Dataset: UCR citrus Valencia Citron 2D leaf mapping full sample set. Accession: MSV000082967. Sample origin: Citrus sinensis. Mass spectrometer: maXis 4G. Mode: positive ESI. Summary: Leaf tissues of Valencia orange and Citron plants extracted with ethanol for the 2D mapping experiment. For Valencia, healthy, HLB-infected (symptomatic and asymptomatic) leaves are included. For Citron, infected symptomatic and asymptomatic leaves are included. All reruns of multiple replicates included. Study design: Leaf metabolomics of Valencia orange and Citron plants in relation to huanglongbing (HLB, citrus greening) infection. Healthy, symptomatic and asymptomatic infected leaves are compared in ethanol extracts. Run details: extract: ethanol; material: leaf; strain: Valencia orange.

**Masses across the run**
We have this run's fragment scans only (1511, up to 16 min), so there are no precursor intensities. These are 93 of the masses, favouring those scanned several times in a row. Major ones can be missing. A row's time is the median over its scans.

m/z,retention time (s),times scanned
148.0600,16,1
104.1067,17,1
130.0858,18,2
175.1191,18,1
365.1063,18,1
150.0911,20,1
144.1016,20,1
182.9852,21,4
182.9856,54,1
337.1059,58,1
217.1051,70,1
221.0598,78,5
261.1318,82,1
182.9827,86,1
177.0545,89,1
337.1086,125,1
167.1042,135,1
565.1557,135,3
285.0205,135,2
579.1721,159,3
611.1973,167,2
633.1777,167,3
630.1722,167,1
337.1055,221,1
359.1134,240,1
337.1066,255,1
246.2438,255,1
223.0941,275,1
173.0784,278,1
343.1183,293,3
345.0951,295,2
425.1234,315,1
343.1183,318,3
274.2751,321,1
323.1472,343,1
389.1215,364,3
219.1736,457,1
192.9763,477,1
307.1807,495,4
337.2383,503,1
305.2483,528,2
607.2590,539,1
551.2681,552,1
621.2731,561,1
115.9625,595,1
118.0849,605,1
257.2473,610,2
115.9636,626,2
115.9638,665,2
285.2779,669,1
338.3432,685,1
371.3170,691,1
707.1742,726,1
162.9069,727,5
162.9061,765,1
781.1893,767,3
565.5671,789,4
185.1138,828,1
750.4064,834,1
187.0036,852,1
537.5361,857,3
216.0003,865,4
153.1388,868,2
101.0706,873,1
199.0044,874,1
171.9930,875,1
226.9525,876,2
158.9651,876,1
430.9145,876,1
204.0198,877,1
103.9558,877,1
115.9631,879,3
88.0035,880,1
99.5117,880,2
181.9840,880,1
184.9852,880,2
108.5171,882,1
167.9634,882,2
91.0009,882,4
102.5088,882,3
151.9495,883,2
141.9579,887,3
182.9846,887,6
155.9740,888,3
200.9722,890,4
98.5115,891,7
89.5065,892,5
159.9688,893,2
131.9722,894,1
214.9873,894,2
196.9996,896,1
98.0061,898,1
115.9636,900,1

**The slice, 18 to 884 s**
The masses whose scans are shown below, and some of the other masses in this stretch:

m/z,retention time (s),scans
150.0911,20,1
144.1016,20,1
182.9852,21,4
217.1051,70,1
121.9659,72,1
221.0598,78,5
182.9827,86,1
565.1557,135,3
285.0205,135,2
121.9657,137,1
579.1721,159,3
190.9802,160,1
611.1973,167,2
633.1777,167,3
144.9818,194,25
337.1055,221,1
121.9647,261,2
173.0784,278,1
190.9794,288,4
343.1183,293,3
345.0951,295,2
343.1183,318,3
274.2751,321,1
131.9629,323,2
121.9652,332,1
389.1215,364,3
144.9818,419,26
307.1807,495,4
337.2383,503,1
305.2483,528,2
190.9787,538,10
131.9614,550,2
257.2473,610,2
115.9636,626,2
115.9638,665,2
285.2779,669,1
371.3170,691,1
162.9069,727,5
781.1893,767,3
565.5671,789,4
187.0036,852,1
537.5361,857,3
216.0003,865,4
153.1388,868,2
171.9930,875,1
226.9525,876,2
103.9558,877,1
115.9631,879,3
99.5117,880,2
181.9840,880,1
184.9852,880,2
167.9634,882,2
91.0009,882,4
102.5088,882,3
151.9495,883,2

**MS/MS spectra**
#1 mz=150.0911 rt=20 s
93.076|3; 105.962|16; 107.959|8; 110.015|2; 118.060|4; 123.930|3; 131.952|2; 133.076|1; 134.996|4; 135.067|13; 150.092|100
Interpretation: Likely formula C9H11NO ([M+H]+, ion C9H12NO+).

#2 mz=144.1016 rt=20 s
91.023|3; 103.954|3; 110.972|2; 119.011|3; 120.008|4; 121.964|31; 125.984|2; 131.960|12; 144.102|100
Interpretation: The ion is C7H14NO2+.

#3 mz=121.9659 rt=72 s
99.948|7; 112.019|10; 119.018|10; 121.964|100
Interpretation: Reads as inorganic or metal-containing ion. A better scan would help confirm this. (p = 0.76)

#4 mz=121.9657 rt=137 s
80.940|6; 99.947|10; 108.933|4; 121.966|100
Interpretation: Reads as inorganic or metal-containing ion. A better scan would help confirm this. (p = 0.76)

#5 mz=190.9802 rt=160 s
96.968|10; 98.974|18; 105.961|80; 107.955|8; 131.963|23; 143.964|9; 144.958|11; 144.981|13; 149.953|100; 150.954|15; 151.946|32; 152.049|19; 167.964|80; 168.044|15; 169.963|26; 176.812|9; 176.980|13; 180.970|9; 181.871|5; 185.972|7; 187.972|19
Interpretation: Reads as inorganic or metal-containing ion. (p = 0.80)

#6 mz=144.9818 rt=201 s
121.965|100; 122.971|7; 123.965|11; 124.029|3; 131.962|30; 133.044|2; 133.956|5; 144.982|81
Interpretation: Reads as inorganic or metal-containing ion. (p = 0.80)

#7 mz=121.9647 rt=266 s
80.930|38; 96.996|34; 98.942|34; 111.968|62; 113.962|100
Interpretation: Reads as inorganic or metal-containing ion. (p = 0.80)

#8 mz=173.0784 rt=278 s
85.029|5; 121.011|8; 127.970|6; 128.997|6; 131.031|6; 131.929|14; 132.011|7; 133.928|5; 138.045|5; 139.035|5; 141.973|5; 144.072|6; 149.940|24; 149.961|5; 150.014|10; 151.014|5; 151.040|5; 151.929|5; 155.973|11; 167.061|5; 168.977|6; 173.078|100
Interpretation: Precursor loses C3H6 to 131.031. No confident formula. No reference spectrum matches.

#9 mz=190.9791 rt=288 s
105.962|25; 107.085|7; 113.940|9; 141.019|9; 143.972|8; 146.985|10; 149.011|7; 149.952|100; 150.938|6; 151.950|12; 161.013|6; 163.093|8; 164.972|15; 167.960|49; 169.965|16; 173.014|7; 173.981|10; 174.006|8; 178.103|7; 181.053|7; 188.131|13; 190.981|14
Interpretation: Reads as inorganic or metal-containing ion. A better scan would help confirm this. (p = 0.78)

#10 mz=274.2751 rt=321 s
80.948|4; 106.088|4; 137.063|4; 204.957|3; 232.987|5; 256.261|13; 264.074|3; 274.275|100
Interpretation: Best ion formula, uncertain: C16H36NO2+.

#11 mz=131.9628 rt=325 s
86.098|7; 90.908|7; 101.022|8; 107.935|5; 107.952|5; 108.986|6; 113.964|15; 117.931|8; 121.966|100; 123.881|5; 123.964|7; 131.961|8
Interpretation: Reads as inorganic or metal-containing ion. (p = 0.80)

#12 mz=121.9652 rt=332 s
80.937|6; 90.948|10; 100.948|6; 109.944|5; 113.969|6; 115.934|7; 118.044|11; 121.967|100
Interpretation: Reads as inorganic or metal-containing ion. A better scan would help confirm this. (p = 0.74)

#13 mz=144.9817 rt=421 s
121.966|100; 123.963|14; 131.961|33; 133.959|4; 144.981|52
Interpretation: Reads as inorganic or metal-containing ion. (p = 0.80)

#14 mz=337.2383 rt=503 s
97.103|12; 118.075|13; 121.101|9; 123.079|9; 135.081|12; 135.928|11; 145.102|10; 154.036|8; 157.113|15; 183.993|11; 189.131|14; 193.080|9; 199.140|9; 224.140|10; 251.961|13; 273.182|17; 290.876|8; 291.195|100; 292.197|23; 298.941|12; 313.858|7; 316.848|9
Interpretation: Likely formula C20H32O4 ([M+H]+, ion C20H33O4+). Much of the strong signal is not assigned to this ion.

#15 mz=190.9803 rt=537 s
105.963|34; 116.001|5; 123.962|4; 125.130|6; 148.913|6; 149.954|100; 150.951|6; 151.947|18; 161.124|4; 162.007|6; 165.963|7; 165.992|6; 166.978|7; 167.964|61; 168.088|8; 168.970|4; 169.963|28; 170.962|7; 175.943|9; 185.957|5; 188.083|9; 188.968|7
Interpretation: Reads as inorganic or metal-containing ion. (p = 0.80)

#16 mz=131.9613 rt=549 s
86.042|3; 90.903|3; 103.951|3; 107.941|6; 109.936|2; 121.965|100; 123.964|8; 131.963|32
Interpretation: Reads as inorganic or metal-containing ion. A better scan would help confirm this. (p = 0.53)

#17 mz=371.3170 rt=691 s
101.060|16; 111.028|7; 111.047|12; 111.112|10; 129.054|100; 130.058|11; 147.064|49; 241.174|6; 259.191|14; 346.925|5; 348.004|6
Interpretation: Likely Di(2-ethylhexyl) adipate, CCCCC(CC)COC(=O)CCCCC(=O)OCC(CC)CCCC (C22H42O4, [M+H]+). (p = 0.87). Likely class: Fatty Acyls.
Ranked candidates for C22H42O4 [M+H]+:
Di(2-ethylhexyl) adipate, CCCCC(CC)COC(=O)CCCCC(=O)OCC(CC)CCCC (0.87)
Dioctyl adipate, CCCCCCCCOC(=O)CCCCC(=O)OCCCCCCCC (0.03)
none of these (0.10)
Peak formulas, by exact mass:
259.191 C14H27O4+ (piece *OC(=O)CCCCC(=O)OCC(CC)CCCC)
147.064 C6H11O4+
129.054 C6H9O3+
101.060 C5H9O2+

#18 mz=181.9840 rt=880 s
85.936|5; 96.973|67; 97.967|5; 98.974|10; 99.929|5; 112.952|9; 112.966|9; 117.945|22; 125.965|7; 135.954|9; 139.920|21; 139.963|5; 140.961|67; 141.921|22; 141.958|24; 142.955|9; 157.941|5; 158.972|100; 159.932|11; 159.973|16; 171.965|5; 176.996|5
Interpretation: Reads as inorganic or metal-containing ion. (p = 0.80)

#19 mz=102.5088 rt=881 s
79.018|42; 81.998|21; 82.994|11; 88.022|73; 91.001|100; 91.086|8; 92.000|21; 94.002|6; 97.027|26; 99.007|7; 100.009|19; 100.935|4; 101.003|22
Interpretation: No confident formula. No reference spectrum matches.

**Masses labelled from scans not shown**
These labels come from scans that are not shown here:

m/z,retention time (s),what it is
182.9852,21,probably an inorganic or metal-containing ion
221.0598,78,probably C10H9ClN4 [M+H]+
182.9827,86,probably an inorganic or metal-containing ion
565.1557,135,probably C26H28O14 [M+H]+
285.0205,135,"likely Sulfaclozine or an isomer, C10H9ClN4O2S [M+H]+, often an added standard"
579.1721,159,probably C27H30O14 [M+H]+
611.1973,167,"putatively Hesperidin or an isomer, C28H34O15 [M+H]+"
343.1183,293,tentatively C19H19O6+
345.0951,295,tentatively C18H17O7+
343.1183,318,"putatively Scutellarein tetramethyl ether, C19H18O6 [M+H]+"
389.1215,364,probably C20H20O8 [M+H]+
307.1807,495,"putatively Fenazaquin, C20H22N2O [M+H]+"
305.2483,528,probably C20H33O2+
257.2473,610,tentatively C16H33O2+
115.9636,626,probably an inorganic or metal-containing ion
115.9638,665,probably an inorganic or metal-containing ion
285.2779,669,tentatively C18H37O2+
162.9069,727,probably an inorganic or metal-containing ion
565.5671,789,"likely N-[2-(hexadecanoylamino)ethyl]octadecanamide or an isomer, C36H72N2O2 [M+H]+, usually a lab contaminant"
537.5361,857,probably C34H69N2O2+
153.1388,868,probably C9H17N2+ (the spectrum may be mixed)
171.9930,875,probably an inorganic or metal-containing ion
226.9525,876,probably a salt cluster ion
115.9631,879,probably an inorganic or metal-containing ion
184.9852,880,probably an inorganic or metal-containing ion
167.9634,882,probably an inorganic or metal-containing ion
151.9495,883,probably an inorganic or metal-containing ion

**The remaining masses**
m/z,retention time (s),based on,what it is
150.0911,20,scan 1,probably C9H11NO [M+H]+
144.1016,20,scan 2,probably C7H14NO2+
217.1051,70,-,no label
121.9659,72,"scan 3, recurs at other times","probably an inorganic or metal-containing ion (perhaps background, or a peak's tail)"
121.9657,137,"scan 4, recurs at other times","probably an inorganic or metal-containing ion (perhaps background, or a peak's tail)"
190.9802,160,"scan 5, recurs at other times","probably an inorganic or metal-containing ion (perhaps background, or a peak's tail)"
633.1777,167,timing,probably [M+Na]+ of the molecule that gives 611.1973 (putatively Hesperidin or an isomer)
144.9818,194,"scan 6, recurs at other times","probably an inorganic or metal-containing ion (perhaps background, or a peak's tail)"
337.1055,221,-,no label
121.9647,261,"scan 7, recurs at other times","probably an inorganic or metal-containing ion (perhaps background, or a peak's tail)"
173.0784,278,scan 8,no label
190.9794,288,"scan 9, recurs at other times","probably an inorganic or metal-containing ion (perhaps background, or a peak's tail)"
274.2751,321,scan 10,tentatively C16H36NO2+
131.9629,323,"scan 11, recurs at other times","probably an inorganic or metal-containing ion (perhaps background, or a peak's tail)"
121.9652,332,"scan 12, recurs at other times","probably an inorganic or metal-containing ion (perhaps background, or a peak's tail)"
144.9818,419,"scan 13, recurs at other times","probably an inorganic or metal-containing ion (perhaps background, or a peak's tail)"
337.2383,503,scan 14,probably C20H32O4 [M+H]+ (the spectrum may be mixed)
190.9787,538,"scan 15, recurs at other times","probably an inorganic or metal-containing ion (perhaps background, or a peak's tail)"
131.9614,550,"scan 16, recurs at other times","probably an inorganic or metal-containing ion (perhaps background, or a peak's tail)"
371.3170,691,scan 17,"likely Di(2-ethylhexyl) adipate, C22H42O4 [M+H]+, usually a lab contaminant"
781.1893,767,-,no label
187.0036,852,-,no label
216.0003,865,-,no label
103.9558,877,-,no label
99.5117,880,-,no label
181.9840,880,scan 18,probably an inorganic or metal-containing ion
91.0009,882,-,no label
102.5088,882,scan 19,no label

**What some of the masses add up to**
- At 167 s, 2 masses probably come from one molecule, putatively Hesperidin or an isomer (C28H34O15): 611.1973 [M+H]+ and 633.1777 [M+Na]+.